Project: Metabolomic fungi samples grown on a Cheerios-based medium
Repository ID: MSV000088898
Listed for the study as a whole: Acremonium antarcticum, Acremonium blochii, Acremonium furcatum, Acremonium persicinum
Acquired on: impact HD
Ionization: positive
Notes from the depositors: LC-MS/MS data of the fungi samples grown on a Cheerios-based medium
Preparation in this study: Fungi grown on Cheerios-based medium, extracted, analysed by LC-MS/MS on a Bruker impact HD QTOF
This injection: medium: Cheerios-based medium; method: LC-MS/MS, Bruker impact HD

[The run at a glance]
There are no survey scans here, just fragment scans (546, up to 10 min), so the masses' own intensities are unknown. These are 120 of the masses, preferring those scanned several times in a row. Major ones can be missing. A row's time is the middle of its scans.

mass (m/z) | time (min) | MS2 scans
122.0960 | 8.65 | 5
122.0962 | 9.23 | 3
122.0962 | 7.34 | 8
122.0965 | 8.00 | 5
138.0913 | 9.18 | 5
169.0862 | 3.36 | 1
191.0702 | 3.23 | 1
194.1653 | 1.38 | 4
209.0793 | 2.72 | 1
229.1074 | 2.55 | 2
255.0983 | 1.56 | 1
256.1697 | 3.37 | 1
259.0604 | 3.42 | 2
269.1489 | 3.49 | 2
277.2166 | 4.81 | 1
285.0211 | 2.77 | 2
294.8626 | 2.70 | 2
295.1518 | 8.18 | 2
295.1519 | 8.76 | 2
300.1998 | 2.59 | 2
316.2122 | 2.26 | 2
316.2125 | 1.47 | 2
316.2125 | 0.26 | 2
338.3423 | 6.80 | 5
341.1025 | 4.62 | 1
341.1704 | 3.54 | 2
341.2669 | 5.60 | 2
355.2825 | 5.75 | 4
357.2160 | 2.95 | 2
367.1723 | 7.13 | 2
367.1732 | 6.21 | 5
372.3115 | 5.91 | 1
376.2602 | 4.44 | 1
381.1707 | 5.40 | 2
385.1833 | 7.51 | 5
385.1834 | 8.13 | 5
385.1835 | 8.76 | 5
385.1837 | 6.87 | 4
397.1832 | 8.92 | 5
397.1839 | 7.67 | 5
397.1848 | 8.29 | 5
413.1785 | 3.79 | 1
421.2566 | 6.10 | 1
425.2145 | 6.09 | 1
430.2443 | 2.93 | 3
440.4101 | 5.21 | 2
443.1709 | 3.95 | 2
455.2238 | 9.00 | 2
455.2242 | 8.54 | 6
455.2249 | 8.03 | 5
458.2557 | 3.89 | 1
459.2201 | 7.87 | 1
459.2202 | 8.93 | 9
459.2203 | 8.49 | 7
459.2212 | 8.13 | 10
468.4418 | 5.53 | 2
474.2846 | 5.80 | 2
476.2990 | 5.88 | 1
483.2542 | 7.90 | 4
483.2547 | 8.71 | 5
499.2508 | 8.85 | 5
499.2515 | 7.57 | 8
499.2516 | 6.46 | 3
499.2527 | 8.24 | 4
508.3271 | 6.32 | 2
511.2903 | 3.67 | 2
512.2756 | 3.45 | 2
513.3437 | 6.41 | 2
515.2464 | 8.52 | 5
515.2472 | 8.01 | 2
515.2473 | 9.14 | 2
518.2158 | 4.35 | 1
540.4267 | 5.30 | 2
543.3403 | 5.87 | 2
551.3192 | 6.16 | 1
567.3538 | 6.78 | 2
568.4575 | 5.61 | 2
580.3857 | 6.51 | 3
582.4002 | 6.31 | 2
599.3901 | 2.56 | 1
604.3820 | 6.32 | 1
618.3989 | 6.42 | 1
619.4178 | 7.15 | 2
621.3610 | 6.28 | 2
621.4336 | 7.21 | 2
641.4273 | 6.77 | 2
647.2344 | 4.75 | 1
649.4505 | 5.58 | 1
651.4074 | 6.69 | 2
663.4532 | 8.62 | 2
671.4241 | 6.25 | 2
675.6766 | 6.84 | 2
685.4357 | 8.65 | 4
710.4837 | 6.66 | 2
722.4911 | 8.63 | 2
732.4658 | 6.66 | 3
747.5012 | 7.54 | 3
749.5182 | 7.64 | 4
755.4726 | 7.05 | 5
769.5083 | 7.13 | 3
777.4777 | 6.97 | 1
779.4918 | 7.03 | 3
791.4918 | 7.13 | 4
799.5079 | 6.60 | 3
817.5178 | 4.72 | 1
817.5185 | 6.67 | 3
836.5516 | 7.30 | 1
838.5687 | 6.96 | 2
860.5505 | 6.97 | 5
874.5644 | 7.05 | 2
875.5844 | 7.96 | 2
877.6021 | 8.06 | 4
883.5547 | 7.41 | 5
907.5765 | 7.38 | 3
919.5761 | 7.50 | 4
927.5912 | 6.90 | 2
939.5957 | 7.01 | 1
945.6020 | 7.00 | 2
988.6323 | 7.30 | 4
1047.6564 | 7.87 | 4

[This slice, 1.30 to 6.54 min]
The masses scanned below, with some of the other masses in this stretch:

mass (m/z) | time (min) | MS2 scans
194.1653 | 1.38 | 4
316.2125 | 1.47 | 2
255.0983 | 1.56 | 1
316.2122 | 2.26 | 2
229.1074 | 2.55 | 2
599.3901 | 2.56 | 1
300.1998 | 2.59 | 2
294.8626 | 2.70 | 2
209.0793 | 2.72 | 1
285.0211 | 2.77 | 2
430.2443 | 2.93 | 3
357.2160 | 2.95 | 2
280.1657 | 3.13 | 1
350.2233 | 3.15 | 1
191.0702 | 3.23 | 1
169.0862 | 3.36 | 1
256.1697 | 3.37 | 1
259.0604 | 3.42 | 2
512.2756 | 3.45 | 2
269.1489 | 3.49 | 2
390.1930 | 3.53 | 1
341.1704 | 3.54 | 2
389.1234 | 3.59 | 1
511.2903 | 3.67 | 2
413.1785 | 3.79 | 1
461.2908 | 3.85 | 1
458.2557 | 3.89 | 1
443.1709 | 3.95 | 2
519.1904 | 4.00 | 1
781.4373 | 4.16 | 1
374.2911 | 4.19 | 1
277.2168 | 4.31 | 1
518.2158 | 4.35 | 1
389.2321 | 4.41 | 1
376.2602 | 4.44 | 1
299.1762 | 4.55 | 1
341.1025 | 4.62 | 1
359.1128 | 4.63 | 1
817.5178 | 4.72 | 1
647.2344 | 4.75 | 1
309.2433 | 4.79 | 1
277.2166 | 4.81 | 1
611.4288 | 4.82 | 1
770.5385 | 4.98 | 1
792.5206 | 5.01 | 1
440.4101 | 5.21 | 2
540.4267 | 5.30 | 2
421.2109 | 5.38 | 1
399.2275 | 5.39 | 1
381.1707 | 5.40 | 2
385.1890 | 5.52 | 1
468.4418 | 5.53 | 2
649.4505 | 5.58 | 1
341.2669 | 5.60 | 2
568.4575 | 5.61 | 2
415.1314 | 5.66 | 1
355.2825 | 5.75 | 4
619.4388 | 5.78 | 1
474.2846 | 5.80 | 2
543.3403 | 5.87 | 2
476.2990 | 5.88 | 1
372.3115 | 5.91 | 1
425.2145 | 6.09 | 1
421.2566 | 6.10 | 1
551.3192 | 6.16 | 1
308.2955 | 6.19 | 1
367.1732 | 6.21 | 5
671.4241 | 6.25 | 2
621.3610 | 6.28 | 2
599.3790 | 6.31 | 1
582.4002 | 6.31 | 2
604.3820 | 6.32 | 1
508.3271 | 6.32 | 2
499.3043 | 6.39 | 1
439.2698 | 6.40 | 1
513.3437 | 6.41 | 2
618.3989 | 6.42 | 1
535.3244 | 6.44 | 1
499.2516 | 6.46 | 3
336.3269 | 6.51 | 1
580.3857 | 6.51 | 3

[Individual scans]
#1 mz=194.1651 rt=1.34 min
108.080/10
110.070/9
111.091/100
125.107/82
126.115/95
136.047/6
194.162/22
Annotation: Fragment formulas: 125.107 C7H13N2+, 111.091 C6H11N2+, 108.080 C7H10N+. Composition C11H20N3+; not identified further.

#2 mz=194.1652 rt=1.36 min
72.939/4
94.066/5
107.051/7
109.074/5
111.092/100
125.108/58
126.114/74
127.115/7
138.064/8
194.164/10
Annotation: Fragments: 125.108 C7H13N2+, 111.092 C6H11N2+. Composition C11H20N3+; not identified further.

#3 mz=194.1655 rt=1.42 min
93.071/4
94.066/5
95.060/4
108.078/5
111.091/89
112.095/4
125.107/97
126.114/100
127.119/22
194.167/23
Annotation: Composition C11H20N3+; not identified further.

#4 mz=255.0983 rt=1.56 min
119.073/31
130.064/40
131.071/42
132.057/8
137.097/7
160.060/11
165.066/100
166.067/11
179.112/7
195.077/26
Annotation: Composition C11H15N2O5+; not identified further. Likely class: Benzene and substituted derivatives.

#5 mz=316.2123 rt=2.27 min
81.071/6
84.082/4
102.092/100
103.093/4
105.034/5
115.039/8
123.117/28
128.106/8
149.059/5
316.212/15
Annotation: C16H30NO5+; most likely C16H29NO5 as [M+H]+. No structure assigned. Likely class: Fatty Acyls.
Chance of each structure for C16H29NO5 [M+H]+:
- COC(=O)CCC(=O)OCCN1C(C)(C)CC(O)CC1(C)C 0.11
- CC1(C)CC(OC(=O)CCCC(=O)O)CC(C)(C)N1CCO (in silico) 0.03
- COC(=O)CCC(=O)OC1CC(C)(C)N(CCO)C(C)(C)C1 (in silico) 0.03
- not listed 0.83

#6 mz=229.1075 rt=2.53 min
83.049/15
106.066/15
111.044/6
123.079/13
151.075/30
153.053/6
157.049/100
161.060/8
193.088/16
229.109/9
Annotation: Peaks explained: 157.049 C7H9O4+, 151.075 C9H11O2+, 83.049 C5H7O+. C11H17O5+; most likely C11H16O5 as [M+H]+. No structure assigned.

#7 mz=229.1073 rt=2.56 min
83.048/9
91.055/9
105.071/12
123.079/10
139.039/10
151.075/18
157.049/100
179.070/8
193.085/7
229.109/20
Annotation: C11H17O5+; most likely C11H16O5 as [M+H]+. No structure assigned.
Chance of each structure for C11H16O5 [M+H]+:
- CCC(C)(O)c1oc(=O)cc(OC)c1CO (in silico) 0.15
- not listed 0.85

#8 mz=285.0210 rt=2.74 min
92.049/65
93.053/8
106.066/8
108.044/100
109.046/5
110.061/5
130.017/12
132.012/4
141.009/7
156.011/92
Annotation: Level 2: Sulfachloropyridazine | C10H9ClN4O2S | [M+H]+ | O=S(=O)(Nc1ccc(Cl)nn1)c1ccc(N)cc1. Belongs to Benzenoids / Benzene and substituted derivatives.

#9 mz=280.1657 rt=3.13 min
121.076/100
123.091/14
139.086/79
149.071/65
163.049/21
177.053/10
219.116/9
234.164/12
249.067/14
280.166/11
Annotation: Peaks explained: 163.049 C8H7N2O2+, 149.071 C8H9N2O+, 139.086 C7H11N2O+, 121.076 C7H9N2+. C14H22N3O3+; most likely C14H21N3O3 as [M+H]+. No structure assigned. Likely class: Carboxylic acids and derivatives.
Chance of each structure for C14H21N3O3 [M+H]+:
- Cc1nc(C)c(C(=O)NC(CC(C)C)C(=O)O)nc1C 0.06
- CCC(C)C(NC(=O)c1nc(C)c(C)nc1C)C(=O)O 0.04
- not listed 0.90

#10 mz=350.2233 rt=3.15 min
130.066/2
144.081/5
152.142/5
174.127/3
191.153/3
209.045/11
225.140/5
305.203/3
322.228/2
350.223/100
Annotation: Losses from the precursor: CO to 322.228, CH3NO to 305.203. Best ion formula, uncertain: C22H28N3O+. This scan alone may not settle the call.
Chance of each structure for C22H27N3O [M+H]+:
- CC1CCN2CC34Cc5c([nH]c6ccccc56)C(C)(C)C3CC12C(=O)N4 0.21
- Mangrovamide G, CC1CN2CC34Cc5c([nH]c6ccccc56)C(C)(C)C3CC2(C1)C(=O)N4 0.05
- not listed 0.74

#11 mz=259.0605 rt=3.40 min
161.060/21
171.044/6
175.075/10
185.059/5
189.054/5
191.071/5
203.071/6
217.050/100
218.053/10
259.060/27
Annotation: C14H11O5+; most likely C14H10O5 as [M+H]+. No structure assigned.

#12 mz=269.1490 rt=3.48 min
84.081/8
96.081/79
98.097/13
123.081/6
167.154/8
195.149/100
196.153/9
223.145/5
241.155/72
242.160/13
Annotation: Fragment formulas: 241.155 C12H21N2O3+, 195.149 C11H19N2O+, 167.154 C10H19N2+, 98.097 C6H12N+, 96.081 C6H10N+, 84.081 C5H10N+. Best ion formula, uncertain: C13H21N2O4+.

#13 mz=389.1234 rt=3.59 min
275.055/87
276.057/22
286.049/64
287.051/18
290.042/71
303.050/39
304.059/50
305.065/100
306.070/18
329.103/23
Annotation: C20H21O8+; most likely C20H20O8 as [M+H]+. No structure assigned.
Chance of each structure for C20H20O8 [M+H]+:
- COc1c(O)c2c3c(c(O)cc(C)c3c1O)C(=O)C(O)(C(C)(C)C(C)=O)C2=O 0.14
- Isomer of aurantionone, COc1c(O)c2c3c(c(C)cc(O)c3c1O)C(=O)C(O)(C(C)(C)C(C)=O)C2=O 0.14
- peniciherqueinone, COc1c(O)c2c3c(c1O)C(=O)C1(O)C(=C3C(C)=C(O)C2=O)OC(C)C1(C)C 0.04
- not listed 0.68

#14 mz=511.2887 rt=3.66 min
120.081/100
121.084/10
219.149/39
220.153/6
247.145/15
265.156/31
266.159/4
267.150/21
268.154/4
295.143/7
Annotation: Assigned ions: 265.156 C14H21N2O3+, 219.149 C13H19N2O+, 120.081 C8H10N+. C28H39N4O5+; most likely C28H38N4O5 as [M+H]+. No structure assigned. Likely class: Polypeptides.
Chance of each structure for C28H38N4O5 [M+H]+:
- CC(C)C(N)C(=O)NC(Cc1ccccc1)C(=O)NC(Cc1ccccc1)C(=O)NC(C(=O)O)C(C)C (in silico) 0.20
- Bilaid A, CC(C)C(NC(=O)C(N)Cc1ccccc1)C(=O)NC(C(=O)NC(Cc1ccccc1)C(=O)O)C(C)C 0.05
- not listed 0.75

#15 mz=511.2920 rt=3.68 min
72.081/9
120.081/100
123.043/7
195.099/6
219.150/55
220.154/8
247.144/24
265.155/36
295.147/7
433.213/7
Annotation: C28H39N4O5+; most likely C28H38N4O5 as [M+H]+. No structure assigned. Likely class: Polypeptides.
Chance of each structure for C28H38N4O5 [M+H]+:
- CC(C)C(N)C(=O)NC(Cc1ccccc1)C(=O)NC(Cc1ccccc1)C(=O)NC(C(=O)O)C(C)C (in silico) 0.20
- Bilaid A, CC(C)C(NC(=O)C(N)Cc1ccccc1)C(=O)NC(C(=O)NC(Cc1ccccc1)C(=O)O)C(C)C 0.05
- not listed 0.75

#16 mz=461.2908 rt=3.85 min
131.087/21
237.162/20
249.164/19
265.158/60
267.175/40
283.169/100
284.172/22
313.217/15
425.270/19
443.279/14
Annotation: Composition C27H41O6+; not identified further.

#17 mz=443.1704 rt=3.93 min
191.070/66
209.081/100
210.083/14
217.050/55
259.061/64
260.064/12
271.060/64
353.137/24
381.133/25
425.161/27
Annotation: Fragments: 271.060 C15H11O5+, 259.061 C14H11O5+, 217.050 C12H9O4+, 191.070 C11H11O3+. Composition C24H27O8+; not identified further.

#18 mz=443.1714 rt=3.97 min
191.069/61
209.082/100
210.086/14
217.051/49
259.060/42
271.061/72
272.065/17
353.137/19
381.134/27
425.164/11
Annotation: Composition C24H27O8+; not identified further.

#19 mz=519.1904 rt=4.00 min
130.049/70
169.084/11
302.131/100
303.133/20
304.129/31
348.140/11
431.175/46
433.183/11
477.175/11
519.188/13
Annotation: Low-mass fragments fit 130.049 C5H8NO3+.

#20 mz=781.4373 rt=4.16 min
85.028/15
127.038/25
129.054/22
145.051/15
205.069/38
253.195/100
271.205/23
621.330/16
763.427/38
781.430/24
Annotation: Fragment formulas: 763.427 C41H63O13+, 253.195 C19H25+, 205.069 C8H13O6+, 127.038 C6H7O3+. C41H65O14+; most likely C41H64O14 as [M+H]+. No structure assigned. Likely class: Steroids and steroid derivatives.

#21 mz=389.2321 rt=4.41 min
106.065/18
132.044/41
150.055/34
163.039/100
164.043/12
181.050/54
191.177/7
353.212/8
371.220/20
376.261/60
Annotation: C23H33O5+; most likely C23H32O5 as [M+H]+. No structure assigned.
Chance of each structure for C23H32O5 [M+H]+:
- Mer-NF5003E, CC1CCC2C(C)(C)C(O)CCC2(C)C12Cc1c(O)cc(CO)c(C=O)c1O2 0.10
- Myrothecisin D, CC1CCC2C(=CCC(O)C2(C)C)C1(C)Cc1c(O)cc(CO)c(C=O)c1O 0.09
- CC1CCC2C(C)(C)C(O)CCC2(C)C12Cc1c(cc(CO)c(C=O)c1O)O2 0.09
- not listed 0.72

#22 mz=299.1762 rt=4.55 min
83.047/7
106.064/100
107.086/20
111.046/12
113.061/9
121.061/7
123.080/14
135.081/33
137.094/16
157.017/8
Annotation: Best ion formula, uncertain: C18H23N2O2+.

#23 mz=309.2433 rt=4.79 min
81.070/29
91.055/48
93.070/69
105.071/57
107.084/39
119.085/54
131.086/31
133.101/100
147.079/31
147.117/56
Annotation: Composition C19H33O3+; not identified further.

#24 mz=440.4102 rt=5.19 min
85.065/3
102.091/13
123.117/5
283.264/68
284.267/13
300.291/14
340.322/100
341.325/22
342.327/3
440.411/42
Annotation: C27H54NO3+; most likely C27H53NO3 as [M+H]+. No structure assigned.
Chance of each structure for C27H53NO3 [M+H]+:
- CCCCCCCCCCCCCCCC(=O)OCCN1C(C)(C)CC(O)CC1(C)C (in silico) 0.20
- not listed 0.80

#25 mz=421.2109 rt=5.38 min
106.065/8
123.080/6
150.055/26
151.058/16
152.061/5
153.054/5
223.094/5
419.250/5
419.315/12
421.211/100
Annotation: C23H30N2NaO4+; most likely C23H30N2O4 as [M+Na]+. No structure assigned. Likely class: Benzene and substituted derivatives. Another ion of the same compound would help confirm this.

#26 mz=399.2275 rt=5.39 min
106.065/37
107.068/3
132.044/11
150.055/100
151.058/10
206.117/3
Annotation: Elutes with scan 25, and the two masses fit one molecule, C23H30N2O4, as [M+Na]+ there and [M+H]+ here. [M+H]+ of C23H30N2O4; a weak lead is CCCCOC(=O)Nc1ccc(Cc2ccc(NC(=O)OCCCC)cc2)cc1 or something close to it. Likely class: Benzene and substituted derivatives.
Chance of each structure for C23H30N2O4 [M+H]+:
- CCCCOC(=O)Nc1ccc(Cc2ccc(NC(=O)OCCCC)cc2)cc1 0.20
- CC(C)COC(=O)Nc1ccc(Cc2ccc(NC(=O)OCC(C)C)cc2)cc1 0.19
- not listed 0.61

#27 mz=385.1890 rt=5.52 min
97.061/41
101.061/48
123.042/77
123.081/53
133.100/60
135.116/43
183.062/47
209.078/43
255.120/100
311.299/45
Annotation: Best ion formula, uncertain: C20H25N4O4+. This scan alone may not settle the call.

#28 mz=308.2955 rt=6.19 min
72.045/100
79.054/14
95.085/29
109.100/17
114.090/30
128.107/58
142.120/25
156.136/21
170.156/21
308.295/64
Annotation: Composition C20H38NO+; not identified further.

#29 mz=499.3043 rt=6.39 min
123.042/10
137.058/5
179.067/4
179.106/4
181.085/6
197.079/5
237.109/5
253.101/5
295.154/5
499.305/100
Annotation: Best ion formula, uncertain: C28H44NaO6+. Another ion of the same compound would help confirm this.

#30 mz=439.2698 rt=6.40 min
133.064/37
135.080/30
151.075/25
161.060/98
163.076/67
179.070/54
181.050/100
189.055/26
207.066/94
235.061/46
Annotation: C24H39O7+; most likely C24H38O7 as [M+H]+. No structure assigned.

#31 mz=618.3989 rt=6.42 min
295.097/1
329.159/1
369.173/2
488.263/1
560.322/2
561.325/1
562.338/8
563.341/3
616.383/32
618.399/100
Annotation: Losses from the precursor: C4H8 to 562.338. Formula candidates: C33H57NNaO8+, score 0.08.

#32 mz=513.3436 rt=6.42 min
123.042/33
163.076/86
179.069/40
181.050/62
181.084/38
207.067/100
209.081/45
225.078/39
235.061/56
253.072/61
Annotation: C28H49O8+; most likely C28H48O8 as [M+H]+. No structure assigned. This scan alone may not settle the call.

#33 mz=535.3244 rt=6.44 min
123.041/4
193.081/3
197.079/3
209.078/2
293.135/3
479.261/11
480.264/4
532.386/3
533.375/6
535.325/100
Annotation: Comes out with scan 32, and together they fit one molecule, C28H48O8, as [M+H]+ there and [M+Na]+ here. That would make the ion C28H48NaO8+.

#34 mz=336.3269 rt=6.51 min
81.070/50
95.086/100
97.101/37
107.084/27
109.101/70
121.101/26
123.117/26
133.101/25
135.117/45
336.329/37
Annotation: Composition C22H42NO+; not identified further.

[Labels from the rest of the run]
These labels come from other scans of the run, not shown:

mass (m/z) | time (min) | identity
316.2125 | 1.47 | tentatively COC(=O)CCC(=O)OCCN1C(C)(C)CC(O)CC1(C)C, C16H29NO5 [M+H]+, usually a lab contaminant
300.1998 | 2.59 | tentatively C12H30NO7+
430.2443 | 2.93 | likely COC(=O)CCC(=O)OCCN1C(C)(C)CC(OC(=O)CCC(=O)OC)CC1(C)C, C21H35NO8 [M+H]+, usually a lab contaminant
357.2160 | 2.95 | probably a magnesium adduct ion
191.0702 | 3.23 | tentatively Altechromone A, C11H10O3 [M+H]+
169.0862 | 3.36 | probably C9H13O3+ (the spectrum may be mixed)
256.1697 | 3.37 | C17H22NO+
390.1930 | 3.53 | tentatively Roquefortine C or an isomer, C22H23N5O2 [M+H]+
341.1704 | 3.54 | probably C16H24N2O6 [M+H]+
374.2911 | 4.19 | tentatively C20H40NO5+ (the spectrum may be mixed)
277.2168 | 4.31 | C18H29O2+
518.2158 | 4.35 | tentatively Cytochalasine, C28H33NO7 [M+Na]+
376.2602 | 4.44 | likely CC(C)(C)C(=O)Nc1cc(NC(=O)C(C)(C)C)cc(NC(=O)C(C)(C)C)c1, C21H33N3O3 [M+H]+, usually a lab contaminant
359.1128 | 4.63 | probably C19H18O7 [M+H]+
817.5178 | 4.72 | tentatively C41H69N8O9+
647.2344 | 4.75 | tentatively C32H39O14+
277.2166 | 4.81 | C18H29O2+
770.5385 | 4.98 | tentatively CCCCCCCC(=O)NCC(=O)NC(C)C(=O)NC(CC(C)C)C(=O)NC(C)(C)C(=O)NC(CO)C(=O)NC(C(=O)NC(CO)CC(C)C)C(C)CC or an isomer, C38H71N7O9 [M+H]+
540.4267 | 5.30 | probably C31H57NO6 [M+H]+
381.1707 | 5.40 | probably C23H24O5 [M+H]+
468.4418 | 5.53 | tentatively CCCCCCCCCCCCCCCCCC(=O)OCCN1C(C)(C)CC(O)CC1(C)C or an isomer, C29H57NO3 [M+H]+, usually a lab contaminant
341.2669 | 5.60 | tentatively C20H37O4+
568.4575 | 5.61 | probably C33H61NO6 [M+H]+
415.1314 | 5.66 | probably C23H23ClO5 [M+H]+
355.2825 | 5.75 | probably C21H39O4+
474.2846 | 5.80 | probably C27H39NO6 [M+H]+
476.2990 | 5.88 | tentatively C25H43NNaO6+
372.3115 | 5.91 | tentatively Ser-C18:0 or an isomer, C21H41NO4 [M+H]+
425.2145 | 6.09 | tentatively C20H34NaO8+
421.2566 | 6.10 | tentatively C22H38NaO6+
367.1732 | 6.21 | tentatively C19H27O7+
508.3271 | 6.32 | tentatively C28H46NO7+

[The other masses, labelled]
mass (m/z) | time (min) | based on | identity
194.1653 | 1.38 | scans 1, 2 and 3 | C11H20N3+
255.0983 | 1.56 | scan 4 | C11H15N2O5+
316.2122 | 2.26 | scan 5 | probably C16H29NO5 [M+H]+
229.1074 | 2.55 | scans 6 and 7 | probably C11H16O5 [M+H]+
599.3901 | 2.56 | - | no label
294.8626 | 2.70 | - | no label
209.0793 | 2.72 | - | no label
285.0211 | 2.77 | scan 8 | putatively Sulfachloropyridazine, C10H9ClN4O2S [M+H]+, often an added standard
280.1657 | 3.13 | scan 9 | probably C14H21N3O3 [M+H]+
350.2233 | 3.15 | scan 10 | tentatively C22H28N3O+
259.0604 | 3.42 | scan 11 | probably C14H10O5 [M+H]+
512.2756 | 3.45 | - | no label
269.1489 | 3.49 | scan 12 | tentatively C13H21N2O4+
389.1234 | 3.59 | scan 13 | probably C20H20O8 [M+H]+
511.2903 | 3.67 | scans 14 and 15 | probably C28H38N4O5 [M+H]+
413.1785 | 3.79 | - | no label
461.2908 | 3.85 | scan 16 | C27H41O6+
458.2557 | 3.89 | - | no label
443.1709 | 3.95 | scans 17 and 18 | C24H27O8+
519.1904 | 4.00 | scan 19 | no label
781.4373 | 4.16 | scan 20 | probably C41H64O14 [M+H]+
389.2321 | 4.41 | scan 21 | probably C23H32O5 [M+H]+
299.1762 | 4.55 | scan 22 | tentatively C18H23N2O2+
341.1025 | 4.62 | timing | probably [M+H-H2O]+ of the molecule that gives 359.1128 (C19H18O7)
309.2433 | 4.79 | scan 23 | C19H33O3+
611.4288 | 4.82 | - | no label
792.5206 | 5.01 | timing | probably [M+Na]+ of the molecule that gives 770.5385 (C38H71N7O9)
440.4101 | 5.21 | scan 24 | probably C27H53NO3 [M+H]+
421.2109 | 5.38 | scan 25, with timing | probably [M+Na]+ of the molecule that gives 399.2275 (tentatively CCCCOC(=O)Nc1ccc(Cc2ccc(NC(=O)OCCCC)cc2)cc1 or an isomer), usually a lab contaminant
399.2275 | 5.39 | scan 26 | tentatively CCCCOC(=O)Nc1ccc(Cc2ccc(NC(=O)OCCCC)cc2)cc1 or an isomer, C23H30N2O4 [M+H]+, usually a lab contaminant
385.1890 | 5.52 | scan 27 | tentatively C20H25N4O4+
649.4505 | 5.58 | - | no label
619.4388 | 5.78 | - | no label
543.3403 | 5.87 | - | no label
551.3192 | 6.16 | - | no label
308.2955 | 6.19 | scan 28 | C20H38NO+
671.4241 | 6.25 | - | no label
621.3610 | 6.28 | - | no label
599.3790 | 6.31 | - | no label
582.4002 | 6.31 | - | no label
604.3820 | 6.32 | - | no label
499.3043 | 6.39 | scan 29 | tentatively C28H44NaO6+
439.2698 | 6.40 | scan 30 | probably C24H38O7 [M+H]+
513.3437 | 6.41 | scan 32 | probably C28H48O8 [M+H]+
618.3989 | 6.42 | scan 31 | no label
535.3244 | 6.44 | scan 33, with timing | probably [M+Na]+ of the molecule that gives 513.3437 (C28H48O8)
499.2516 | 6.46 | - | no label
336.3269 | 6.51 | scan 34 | C22H42NO+
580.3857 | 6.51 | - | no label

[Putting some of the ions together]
- At 4.63 min, 2 masses probably come from one molecule, C19H18O7: 359.1128 [M+H]+ and 341.1025 [M+H-H2O]+.
- At 4.98 min, 2 masses probably come from one molecule, tentatively CCCCCCCC(=O)NCC(=O)NC(C)C(=O)NC(CC(C)C)C(=O)NC(C)(C)C(=O)NC(CO)C(=O)NC(C(=O)NC(CO)CC(C)C)C(C)CC or an isomer (C38H71N7O9): 770.5385 [M+H]+ and 792.5206 [M+Na]+.
- At 5.39 min, 2 masses probably come from one molecule, tentatively CCCCOC(=O)Nc1ccc(Cc2ccc(NC(=O)OCCCC)cc2)cc1 or an isomer (C23H30N2O4), usually a lab contaminant: 399.2275 [M+H]+ and 421.2109 [M+Na]+.
- At 6.41 min, 2 masses probably come from one molecule, C28H48O8: 513.3437 [M+H]+ and 535.3244 [M+Na]+.